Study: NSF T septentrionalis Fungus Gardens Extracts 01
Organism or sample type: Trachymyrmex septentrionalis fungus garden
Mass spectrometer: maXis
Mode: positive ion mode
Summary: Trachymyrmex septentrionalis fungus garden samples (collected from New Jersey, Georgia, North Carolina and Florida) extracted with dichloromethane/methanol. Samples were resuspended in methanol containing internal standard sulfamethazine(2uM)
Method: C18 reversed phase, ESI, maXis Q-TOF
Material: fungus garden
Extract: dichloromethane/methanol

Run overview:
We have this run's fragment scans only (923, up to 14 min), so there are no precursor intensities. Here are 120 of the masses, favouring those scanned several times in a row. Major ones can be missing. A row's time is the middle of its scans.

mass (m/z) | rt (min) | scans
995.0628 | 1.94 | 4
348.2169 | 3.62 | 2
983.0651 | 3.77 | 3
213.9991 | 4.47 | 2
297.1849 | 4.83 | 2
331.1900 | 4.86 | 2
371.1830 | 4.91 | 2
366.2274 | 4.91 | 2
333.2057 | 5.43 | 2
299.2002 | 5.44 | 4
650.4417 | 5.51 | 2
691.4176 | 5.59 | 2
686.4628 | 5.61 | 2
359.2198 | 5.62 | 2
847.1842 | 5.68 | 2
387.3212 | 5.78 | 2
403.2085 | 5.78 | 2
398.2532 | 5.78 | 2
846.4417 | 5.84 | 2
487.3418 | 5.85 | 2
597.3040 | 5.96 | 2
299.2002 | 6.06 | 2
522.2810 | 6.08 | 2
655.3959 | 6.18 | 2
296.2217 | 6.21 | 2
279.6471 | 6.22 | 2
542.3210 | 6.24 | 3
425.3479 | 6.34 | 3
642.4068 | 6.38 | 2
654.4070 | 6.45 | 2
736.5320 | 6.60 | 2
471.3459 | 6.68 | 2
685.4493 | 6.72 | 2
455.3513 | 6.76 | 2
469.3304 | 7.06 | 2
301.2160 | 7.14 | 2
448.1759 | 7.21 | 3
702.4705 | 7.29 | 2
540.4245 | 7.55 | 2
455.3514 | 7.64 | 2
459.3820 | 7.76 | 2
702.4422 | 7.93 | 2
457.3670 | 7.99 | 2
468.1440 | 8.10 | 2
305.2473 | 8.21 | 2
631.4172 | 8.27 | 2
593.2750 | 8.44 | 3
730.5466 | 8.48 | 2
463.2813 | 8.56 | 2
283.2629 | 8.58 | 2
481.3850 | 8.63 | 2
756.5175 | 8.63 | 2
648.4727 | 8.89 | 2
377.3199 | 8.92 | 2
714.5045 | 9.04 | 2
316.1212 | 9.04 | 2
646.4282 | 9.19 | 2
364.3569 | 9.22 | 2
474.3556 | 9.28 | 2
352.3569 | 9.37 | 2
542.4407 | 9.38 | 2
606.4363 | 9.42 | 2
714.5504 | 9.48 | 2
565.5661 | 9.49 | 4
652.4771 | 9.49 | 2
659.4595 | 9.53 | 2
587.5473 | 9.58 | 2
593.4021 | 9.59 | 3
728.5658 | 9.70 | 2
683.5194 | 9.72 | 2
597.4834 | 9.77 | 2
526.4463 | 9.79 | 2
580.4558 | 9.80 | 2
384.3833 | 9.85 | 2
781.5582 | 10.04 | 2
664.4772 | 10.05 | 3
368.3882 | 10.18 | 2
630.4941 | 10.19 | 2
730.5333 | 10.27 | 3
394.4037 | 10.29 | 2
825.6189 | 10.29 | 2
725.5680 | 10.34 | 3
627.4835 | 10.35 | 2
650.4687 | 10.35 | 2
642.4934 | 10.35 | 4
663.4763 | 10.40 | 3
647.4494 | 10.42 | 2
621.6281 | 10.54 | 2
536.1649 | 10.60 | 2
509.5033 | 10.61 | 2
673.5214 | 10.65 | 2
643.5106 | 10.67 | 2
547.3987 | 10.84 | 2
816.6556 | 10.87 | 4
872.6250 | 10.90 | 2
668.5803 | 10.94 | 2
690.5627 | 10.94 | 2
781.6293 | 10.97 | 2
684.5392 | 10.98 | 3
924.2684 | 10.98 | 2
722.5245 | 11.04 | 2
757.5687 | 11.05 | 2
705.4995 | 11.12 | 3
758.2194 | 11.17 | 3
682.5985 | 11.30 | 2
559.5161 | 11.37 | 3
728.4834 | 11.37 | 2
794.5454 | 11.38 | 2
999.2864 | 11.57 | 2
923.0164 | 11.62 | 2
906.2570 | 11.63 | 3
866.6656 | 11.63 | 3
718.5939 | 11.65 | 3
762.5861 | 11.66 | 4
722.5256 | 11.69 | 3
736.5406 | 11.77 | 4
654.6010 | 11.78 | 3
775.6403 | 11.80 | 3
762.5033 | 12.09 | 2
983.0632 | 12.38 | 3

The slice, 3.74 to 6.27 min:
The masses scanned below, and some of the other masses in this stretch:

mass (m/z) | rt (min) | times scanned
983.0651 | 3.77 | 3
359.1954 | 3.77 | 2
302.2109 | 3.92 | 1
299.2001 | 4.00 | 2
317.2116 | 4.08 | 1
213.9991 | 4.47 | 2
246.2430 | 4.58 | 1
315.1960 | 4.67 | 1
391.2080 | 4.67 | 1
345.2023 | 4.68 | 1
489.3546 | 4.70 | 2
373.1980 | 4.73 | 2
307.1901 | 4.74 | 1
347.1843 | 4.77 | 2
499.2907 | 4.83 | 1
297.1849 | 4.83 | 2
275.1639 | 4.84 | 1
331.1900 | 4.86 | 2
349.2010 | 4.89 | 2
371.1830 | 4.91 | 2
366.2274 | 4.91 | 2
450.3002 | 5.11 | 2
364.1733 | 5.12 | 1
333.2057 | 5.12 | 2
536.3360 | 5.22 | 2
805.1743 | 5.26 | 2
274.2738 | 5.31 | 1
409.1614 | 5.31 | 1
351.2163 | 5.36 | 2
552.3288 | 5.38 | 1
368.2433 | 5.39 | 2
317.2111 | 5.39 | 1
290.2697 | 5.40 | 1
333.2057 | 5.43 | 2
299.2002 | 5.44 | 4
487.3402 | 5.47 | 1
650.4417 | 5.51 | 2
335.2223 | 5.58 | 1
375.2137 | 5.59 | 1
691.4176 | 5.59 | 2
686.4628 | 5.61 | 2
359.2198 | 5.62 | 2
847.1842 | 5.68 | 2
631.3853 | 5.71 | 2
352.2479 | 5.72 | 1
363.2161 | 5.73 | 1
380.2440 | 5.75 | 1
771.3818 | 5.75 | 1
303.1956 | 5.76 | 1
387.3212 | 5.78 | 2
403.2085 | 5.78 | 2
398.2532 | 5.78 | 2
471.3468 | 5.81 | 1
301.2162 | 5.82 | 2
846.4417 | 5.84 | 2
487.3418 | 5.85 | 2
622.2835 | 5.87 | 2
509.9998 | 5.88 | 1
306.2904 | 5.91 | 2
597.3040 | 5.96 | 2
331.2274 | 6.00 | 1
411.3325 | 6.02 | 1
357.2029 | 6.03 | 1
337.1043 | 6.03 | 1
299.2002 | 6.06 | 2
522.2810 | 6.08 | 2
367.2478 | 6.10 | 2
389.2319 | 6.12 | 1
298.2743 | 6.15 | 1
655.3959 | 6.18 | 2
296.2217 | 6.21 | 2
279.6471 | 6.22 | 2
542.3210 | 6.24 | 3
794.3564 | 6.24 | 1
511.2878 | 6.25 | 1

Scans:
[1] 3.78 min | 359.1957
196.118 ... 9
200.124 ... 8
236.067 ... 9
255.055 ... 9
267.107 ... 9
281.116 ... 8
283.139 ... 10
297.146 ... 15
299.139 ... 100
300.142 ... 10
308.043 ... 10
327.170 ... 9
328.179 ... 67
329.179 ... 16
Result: C20H27N2O4+; most likely C20H26N2O4 as [M+H]+. No structure assigned. (p = 0.96).
Peak formulas, by exact mass:
- 328.179 = C19H24N2O3+•
- 327.170 = C19H23N2O3+ (CH4O lost)
- 299.139 = C17H19N2O3+ (C3H8O lost)
- 281.116 = C18H17O3+
Ranked candidates for C20H26N2O4 [M+H]+:
- Gelsemicine, CCC1NC2CC3(C(=O)N(OC)c4cc(OC)ccc43)C3CC1C2CO3 (0.43)
- CCC1(CO)NC2CC3(C(=O)N(OC)c4ccccc43)C3CC1C2CO3 (0.04)
- CCC12COC3C(C1)C(CO)C(CC31C(=O)N(OC)c3ccccc31)N2 (0.03)
- not listed (0.50)

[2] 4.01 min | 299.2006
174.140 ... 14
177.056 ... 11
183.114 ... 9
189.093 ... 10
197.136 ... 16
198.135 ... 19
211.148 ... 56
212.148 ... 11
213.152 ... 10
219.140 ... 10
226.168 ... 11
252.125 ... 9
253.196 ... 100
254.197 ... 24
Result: Ion formula C20H27O2+; adduct and structure open. (p = 0.96).
Peak formulas, by exact mass:
- 253.196 = C19H25+ (CH2O2 lost)
- 211.148 = C16H19+ (C4H8O2 lost)
- 174.140 = C13H18+•

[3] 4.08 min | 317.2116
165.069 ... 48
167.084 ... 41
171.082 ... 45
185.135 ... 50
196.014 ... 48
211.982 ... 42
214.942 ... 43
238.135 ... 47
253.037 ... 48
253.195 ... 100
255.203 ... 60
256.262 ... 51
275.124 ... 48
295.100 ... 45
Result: Tentative composition C20H29O3+. Some main peaks are unassigned, so the spectrum may be mixed.

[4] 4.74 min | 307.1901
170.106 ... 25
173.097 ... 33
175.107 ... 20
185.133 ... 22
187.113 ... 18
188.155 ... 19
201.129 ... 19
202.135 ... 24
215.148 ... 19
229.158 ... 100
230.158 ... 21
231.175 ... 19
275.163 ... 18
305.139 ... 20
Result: Ion formula C18H27O4+; adduct and structure open.

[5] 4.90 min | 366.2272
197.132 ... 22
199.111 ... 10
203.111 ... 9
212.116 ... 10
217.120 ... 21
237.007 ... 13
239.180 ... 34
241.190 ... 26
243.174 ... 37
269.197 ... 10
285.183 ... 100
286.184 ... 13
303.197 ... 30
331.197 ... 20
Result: C20H32NO5+; most likely C20H28O5 as [M+NH4]+. No structure assigned. (p = 0.77).
Peak formulas, by exact mass:
- 285.183 = C19H25O2+
- 243.174 = C17H23O+
- 239.180 = C18H23+
- 199.111 = C14H15O+
- 197.132 = C15H17+

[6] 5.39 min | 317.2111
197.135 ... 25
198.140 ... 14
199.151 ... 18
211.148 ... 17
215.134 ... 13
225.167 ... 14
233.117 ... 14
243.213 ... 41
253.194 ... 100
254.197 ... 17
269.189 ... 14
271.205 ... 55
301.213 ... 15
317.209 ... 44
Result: Ion formula C20H29O3+; adduct and structure open. (p = 0.99).
Peak formulas, by exact mass:
- 317.209 = precursor
- 271.205 = C19H27O+ (CH2O2 lost)
- 269.189 = C19H25O+ (CH4O2 lost)
- 253.194 = C19H25+ (CH2O2 + H2O lost)
- 233.117 = C14H17O3+ (C6H12 lost)
- 211.148 = C16H19+
- 198.140 = C15H18+•

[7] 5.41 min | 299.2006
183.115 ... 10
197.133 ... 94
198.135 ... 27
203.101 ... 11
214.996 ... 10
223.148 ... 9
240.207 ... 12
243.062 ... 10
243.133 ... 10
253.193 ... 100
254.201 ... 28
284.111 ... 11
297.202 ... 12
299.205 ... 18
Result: Ion formula C20H27O2+; adduct and structure open. A better scan would help confirm this.

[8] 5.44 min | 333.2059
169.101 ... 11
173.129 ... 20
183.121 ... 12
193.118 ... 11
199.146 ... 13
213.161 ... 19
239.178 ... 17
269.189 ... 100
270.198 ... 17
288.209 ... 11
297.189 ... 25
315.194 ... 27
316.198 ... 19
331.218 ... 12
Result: C20H29O4+; most likely C20H28O4 as [M+H]+. No structure assigned. (p = 0.79).
Peak formulas, by exact mass:
- 315.194 = C20H27O3+ (H2O lost)
- 288.209 = C19H28O2+•
- 270.198 = C19H26O+•
- 269.189 = C19H25O+ (CH2O2 + H2O lost)
- 239.178 = C18H23+ (C2H6O4 lost)
- 169.101 = C13H13+

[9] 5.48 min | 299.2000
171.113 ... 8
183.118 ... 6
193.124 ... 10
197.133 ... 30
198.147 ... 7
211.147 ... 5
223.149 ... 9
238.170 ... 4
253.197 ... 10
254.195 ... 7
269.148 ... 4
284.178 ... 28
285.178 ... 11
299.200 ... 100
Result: Ion formula C20H27O2+; adduct and structure open. A better scan would help confirm this.

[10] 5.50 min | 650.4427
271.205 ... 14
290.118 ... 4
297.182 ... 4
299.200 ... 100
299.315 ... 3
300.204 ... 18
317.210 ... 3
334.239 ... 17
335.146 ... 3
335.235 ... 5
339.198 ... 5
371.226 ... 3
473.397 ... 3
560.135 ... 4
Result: [M+NH4]+ of C40H56O6; best candidate, uncertain: Persianone, CC1=C(CCc2ccoc2)C2(C)CCCC(C)(C)C2C(=O)C1OC1C(=O)C2C(C)(C)CCCC2(C)C(O)(CCc2ccoc2)C1C. (p = 0.51).
Peak formulas, by exact mass:
- 335.235 = C24H31O+
- 334.239 = C20H32NO3+
- 299.200 = C20H27O2+
- 290.118 = C19H16NO2+
- 271.205 = C19H27O+
Ranked candidates for C40H56O6 [M+NH4]+:
- Persianone, CC1=C(CCc2ccoc2)C2(C)CCCC(C)(C)C2C(=O)C1OC1C(=O)C2C(C)(C)CCCC2(C)C(O)(CCc2ccoc2)C1C (0.51)
- not listed (0.49)

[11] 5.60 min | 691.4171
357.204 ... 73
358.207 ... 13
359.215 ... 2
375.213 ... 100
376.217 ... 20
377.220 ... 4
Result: Ion formula C40H60NaO8+; adduct and structure open. (p = 0.99).
Peak formulas, by exact mass:
- 375.213 = C20H32NaO5+
- 357.204 = C20H30NaO4+

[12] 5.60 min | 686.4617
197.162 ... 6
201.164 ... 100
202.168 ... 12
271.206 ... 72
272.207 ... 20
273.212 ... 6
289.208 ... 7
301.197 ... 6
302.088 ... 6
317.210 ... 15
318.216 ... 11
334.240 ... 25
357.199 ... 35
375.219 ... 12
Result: Ion formula C40H64NO8+; adduct and structure open. Another ion of the same compound would help confirm this. (p = 0.96).
Peak formulas, by exact mass:
- 375.219 = C25H29NO2+•
- 317.210 = C20H29O3+
- 302.088 = C12H16NO8+
- 271.206 = C19H27O+
- 201.164 = C15H21+

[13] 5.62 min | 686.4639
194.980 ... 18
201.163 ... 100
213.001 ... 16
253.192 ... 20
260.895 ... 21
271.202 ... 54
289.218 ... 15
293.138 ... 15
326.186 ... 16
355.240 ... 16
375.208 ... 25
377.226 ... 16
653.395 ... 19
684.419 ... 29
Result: Tentative composition C40H64NO8+. Another ion of the same compound would help confirm this.

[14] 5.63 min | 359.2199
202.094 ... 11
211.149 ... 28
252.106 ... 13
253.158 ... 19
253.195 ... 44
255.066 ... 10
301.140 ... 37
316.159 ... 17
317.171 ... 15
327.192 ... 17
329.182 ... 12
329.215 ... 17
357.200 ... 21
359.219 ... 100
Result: Tentative composition C20H32NaO4+. A better scan would help confirm this.

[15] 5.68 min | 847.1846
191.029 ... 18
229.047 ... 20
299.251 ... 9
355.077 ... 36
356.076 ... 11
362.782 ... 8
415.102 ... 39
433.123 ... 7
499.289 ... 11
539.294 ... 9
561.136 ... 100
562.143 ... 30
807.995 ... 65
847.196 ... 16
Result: Tentatively CC(=O)OC1C(COC(=O)C=Cc2ccc(O)cc2)OC(Oc2c(-c3ccc(O)cc3)oc3cc(O)cc(O)c3c2=O)C(OC(=O)C=Cc2ccc(O)cc2)C1OC(C)=O or a related isomer (C43H36O17, [M+Na]+). A better scan would help confirm this. (p = 0.51).
Peak formulas, by exact mass:
- 433.123 = C32H17O2+
- 415.102 = C21H19O9+
- 355.077 = C17H16NaO7+
- 229.047 = C11H10NaO4+
Ranked candidates for C43H36O17 [M+Na]+:
- CC(=O)OC1C(COC(=O)C=Cc2ccc(O)cc2)OC(Oc2c(-c3ccc(O)cc3)oc3cc(O)cc(O)c3c2=O)C(OC(=O)C=Cc2ccc(O)cc2)C1OC(C)=O (0.30)
- CC(=O)OC1C(Oc2c(-c3ccc(O)cc3)oc3cc(O)cc(O)c3c2=O)OC(COC(=O)C=Cc2ccc(O)cc2)C(OC(=O)C=Cc2ccc(O)cc2)C1OC(C)=O (0.12)
- CC(=O)OCC1OC(Oc2c(-c3ccc(O)cc3)oc3cc(O)cc(O)c3c2=O)C(OC(=O)C=Cc2ccc(O)cc2)C(OC(C)=O)C1OC(=O)C=Cc1ccc(O)cc1 (0.10)
- not listed (0.48)

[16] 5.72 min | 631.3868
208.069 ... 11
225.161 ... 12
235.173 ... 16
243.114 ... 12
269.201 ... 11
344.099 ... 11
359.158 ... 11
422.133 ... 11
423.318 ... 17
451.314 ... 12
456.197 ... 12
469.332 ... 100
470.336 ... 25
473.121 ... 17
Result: Tentative composition C36H55O9+. A better scan would help confirm this. Some main peaks are unassigned, so the spectrum may be mixed.

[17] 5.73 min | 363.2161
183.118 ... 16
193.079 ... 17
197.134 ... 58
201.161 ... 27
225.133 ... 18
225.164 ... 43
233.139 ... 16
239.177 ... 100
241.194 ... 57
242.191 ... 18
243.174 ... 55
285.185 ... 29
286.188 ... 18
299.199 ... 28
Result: C21H31O5+; most likely C21H30O5 as [M+H]+. No structure assigned.

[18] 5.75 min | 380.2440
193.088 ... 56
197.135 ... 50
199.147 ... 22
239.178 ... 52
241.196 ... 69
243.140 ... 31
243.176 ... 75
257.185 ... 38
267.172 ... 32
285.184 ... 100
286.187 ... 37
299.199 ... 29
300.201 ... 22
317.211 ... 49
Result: Comes out with scan 17, and the two masses fit one molecule, C21H30O5, as [M+H]+ there and [M+NH4]+ here. So this ion is probably C21H34NO5+.

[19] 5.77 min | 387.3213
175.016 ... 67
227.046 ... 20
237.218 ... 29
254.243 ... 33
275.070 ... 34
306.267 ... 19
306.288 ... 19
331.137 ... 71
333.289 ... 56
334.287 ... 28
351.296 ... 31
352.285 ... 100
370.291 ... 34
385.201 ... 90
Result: Tentative composition C21H43N2O4+.

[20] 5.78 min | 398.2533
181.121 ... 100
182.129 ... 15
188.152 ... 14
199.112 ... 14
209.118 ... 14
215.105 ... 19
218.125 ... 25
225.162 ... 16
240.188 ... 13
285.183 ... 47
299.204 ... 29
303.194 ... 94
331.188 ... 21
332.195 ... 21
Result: C21H36NO6+; most likely C21H32O6 as [M+NH4]+. No structure assigned.

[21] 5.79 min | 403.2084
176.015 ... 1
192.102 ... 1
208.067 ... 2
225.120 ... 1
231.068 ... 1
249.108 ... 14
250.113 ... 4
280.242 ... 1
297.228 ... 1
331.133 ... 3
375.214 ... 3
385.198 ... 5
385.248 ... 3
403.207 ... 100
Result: Elutes with scan 20, and together they fit one molecule, C21H32O6, as [M+NH4]+ there and [M+Na]+ here. That would make the ion C21H32NaO6+.

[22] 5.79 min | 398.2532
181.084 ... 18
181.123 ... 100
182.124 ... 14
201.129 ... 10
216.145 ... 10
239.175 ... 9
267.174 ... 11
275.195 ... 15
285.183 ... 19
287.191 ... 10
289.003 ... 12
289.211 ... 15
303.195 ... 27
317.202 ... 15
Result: Tentative composition C21H36NO6+. (p = 0.78).
Peak formulas, by exact mass:
- 303.195 = C19H27O3+
- 267.174 = C19H23O+
- 181.123 = C11H17O2+

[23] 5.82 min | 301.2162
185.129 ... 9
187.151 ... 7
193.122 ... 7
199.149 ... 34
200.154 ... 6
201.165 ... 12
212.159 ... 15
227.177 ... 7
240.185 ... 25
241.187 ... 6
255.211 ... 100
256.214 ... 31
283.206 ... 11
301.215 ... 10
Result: C20H29O2+; most likely C20H28O2 as [M+H]+. No structure assigned. A better scan would help confirm this. (p = 0.75).
Peak formulas, by exact mass:
- 301.215 = precursor
- 283.206 = C20H27O+ (H2O lost)
- 255.211 = C19H27+ (CH2O2 lost)
- 199.149 = C15H19+
- 193.122 = C12H17O2+
Ranked candidates for C20H30O3 [M+H-H2O]+:
- (Ent-7alpha)-7-Hydroxy-8(14),15-pimaradien-19-oic acid, C=CC1(C)C=C2C(O)CC3C(C)(C(=O)O)CCCC3(C)C2CC1 (0.18)
- not listed (0.82)

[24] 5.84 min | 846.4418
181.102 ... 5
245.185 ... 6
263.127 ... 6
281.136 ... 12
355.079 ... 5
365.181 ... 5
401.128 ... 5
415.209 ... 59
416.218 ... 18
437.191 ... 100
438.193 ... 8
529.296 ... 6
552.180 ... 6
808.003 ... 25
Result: Tentative composition C48H64NO12+. Another ion of the same compound would help confirm this. (p = 0.76).
Peak formulas, by exact mass:
- 437.191 = C33H25O+
- 416.218 = C24H32O6+•
- 365.181 = C16H29O9+
- 355.079 = C19H15O7+
- 263.127 = C15H19O4+

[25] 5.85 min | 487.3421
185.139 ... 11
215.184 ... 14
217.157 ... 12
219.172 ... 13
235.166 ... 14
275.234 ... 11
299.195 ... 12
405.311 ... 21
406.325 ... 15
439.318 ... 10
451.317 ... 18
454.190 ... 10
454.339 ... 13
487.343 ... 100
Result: Ion formula C30H47O5+; adduct and structure open. A better scan would help confirm this.

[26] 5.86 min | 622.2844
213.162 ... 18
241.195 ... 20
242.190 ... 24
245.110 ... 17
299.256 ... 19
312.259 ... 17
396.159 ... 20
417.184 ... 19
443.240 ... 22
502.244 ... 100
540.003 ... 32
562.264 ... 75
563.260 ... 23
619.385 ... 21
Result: Tentative composition C29H45NNaO12+. A better scan would help confirm this. (p = 0.71).
Peak formulas, by exact mass:
- 502.244 = C27H36NO8+
- 443.240 = C24H36NaO6+
- 299.256 = C18H35O3+
- 242.190 = C17H24N+
- 241.195 = C18H25+

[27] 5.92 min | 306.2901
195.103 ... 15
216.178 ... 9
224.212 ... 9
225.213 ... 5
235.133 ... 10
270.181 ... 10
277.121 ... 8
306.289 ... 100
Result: Tentative composition C19H36N3+. A better scan would help confirm this.

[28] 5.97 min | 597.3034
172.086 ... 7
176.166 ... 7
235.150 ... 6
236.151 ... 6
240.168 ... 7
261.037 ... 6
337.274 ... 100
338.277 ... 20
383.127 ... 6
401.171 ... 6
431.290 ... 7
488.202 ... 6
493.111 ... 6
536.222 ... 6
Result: Tentatively the lipid LPI 18:2 (C27H49O12P, [M+H]+). A better scan would help confirm this. (p = 0.53).
Peak formulas, by exact mass:
- 431.290 = C23H44O5P+
- 337.274 = C21H37O3+
- 261.037 = C6H14O9P+

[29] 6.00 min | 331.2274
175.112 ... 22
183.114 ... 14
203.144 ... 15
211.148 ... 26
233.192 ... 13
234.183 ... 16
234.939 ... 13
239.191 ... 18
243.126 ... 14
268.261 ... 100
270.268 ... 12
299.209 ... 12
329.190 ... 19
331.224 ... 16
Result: Tentative composition C21H31O3+. A better scan would help confirm this. Some main peaks are unassigned, so the spectrum may be mixed.

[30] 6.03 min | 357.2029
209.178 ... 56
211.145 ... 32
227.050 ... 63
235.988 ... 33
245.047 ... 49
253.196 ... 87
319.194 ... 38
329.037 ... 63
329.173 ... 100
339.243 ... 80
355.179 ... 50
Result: Ion formula C20H30NaO4+; adduct and structure open. Another ion of the same compound would help confirm this. Some main peaks are unassigned, so the spectrum may be mixed.

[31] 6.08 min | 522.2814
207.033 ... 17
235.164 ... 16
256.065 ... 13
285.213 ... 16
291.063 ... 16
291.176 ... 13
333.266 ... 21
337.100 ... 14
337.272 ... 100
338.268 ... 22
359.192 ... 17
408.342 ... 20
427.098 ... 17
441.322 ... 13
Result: Tentative composition C24H45NO9P+.

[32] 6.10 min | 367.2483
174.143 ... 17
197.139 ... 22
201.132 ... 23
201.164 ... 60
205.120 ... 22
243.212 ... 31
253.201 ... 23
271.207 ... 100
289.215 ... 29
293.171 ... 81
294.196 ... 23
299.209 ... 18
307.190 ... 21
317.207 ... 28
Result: Tentative composition C21H35O5+. Some main peaks are unassigned, so the spectrum may be mixed.

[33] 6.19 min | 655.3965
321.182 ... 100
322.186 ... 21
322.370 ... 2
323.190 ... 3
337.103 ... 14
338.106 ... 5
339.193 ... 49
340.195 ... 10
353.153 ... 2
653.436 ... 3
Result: Tentative composition C40H56NaO6+. (p = 0.75).
Peak formulas, by exact mass:
- 339.193 = C20H28NaO3+
- 337.103 = C18H18NaO5+
- 321.182 = C20H26NaO2+

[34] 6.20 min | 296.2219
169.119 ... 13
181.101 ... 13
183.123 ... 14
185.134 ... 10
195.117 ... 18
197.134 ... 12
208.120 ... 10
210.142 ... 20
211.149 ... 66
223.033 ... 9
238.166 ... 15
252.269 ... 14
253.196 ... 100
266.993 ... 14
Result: Tentative composition C17H30NO3+. Some main peaks are unassigned, so the spectrum may be mixed.

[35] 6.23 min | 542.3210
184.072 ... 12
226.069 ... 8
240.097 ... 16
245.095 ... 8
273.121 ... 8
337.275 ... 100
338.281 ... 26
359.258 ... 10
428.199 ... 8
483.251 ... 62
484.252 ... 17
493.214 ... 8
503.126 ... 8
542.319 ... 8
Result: Tentatively the lipid LPC 18:2 (C26H50NO7P, [M+Na]+). (p = 0.57).
Peak formulas, by exact mass:
- 542.319 = precursor
- 359.258 = C23H35O3+

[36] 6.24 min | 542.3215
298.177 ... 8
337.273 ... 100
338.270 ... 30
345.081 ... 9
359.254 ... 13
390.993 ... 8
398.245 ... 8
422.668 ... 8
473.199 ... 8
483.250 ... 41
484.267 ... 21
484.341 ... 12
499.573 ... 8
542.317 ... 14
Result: Tentatively the lipid LPC 18:2 (C26H50NO7P, [M+Na]+). (p = 0.57).
Peak formulas, by exact mass:
- 542.317 = precursor
- 359.254 = C21H36NaO3+
- 338.270 = C20H36NO3+
- 337.273 = C21H37O3+

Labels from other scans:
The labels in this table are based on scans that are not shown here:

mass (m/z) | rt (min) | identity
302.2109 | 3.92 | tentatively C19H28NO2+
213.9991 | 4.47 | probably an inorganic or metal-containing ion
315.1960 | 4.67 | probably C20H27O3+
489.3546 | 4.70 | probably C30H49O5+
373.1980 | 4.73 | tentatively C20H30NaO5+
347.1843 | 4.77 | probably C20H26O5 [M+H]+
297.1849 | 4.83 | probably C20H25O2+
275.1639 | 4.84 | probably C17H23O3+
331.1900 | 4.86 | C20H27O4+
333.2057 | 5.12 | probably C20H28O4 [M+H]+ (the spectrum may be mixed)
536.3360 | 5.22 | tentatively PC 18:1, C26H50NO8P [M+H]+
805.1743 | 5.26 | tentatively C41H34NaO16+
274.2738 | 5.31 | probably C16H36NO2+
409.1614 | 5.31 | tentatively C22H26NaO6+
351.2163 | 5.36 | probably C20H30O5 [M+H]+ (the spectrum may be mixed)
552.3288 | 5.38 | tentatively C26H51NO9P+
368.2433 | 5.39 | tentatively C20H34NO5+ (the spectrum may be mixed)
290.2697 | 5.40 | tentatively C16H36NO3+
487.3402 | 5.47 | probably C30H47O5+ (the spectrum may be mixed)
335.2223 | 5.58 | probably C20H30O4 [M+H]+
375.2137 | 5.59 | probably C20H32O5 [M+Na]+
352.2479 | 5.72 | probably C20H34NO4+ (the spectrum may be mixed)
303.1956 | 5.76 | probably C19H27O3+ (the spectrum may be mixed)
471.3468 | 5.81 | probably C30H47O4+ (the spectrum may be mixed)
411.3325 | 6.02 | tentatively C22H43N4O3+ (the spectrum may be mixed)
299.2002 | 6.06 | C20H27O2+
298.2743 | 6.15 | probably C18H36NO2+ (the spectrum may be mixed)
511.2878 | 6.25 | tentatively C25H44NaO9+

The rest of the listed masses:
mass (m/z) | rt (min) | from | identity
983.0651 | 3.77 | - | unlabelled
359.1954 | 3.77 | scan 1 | probably C20H26N2O4 [M+H]+
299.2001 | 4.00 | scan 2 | C20H27O2+
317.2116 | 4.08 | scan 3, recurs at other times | tentatively C20H29O3+ (the spectrum may be mixed) (perhaps background, or a peak's tail)
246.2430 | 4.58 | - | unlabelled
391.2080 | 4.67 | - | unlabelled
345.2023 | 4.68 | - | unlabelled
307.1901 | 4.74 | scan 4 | probably C18H27O4+
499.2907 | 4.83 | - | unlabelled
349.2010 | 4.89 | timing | probably [M+H]+ of the molecule that gives 366.2274 (C20H28O5)
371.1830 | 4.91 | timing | probably [M+Na]+ of the molecule that gives 366.2274 (C20H28O5)
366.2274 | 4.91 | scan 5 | probably C20H28O5 [M+NH4]+
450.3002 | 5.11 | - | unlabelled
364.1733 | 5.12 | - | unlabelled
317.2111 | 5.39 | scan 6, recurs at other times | C20H29O3+ (perhaps background, or a peak's tail)
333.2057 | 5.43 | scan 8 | probably C20H28O4 [M+H]+
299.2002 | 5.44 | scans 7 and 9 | probably C20H27O2+
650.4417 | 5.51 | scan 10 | tentatively Persianone, C40H56O6 [M+NH4]+
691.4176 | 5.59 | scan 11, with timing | probably [2M+Na]+ of the molecule that gives 335.2223 (C20H30O4)
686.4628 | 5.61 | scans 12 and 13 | probably C40H64NO8+
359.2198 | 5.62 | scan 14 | tentatively C20H32NaO4+
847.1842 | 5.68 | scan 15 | tentatively CC(=O)OC1C(COC(=O)C=Cc2ccc(O)cc2)OC(Oc2c(-c3ccc(O)cc3)oc3cc(O)cc(O)c3c2=O)C(OC(=O)C=Cc2ccc(O)cc2)C1OC(C)=O or an isomer, C43H36O17 [M+Na]+
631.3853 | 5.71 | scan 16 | tentatively C36H55O9+ (the spectrum may be mixed)
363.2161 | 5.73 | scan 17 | probably C21H30O5 [M+H]+
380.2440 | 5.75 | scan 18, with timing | probably [M+NH4]+ of the molecule that gives 363.2161 (C21H30O5)
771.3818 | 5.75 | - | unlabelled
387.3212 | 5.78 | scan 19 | tentatively C21H43N2O4+
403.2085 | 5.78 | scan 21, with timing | probably [M+Na]+ of the molecule that gives 398.2532 (C21H32O6)
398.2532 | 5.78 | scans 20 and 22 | probably C21H32O6 [M+NH4]+
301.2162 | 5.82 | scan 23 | probably C20H28O2 [M+H]+
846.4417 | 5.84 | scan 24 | tentatively C48H64NO12+
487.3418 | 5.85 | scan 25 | probably C30H47O5+
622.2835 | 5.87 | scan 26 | tentatively C29H45NNaO12+
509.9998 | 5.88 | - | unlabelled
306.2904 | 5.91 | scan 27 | tentatively C19H36N3+
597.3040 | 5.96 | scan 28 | tentatively LPI 18:2, C27H49O12P [M+H]+
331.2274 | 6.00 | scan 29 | tentatively C21H31O3+ (the spectrum may be mixed)
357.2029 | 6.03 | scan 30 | probably C20H30NaO4+ (the spectrum may be mixed)
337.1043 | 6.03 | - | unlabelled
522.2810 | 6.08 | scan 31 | tentatively C24H45NO9P+
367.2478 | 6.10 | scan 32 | tentatively C21H35O5+ (the spectrum may be mixed)
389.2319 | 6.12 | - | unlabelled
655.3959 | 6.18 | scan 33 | tentatively C40H56NaO6+
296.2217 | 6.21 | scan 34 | tentatively C17H30NO3+ (the spectrum may be mixed)
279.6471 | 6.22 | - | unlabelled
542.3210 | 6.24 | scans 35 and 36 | tentatively LPC 18:2, C26H50NO7P [M+Na]+
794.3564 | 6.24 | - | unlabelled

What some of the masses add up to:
- At 4.91 min, 3 masses probably come from one molecule, C20H28O5: 366.2274 [M+NH4]+, 349.2010 [M+H]+ and 371.1830 [M+Na]+.
- At 5.58 min, 2 masses probably come from one molecule, C20H30O4: 335.2223 [M+H]+ and 691.4176 [2M+Na]+.
- At 5.73 min, 2 masses probably come from one molecule, C21H30O5: 363.2161 [M+H]+ and 380.2440 [M+NH4]+.
- At 5.78 min, 2 masses probably come from one molecule, C21H32O6: 398.2532 [M+NH4]+ and 403.2085 [M+Na]+.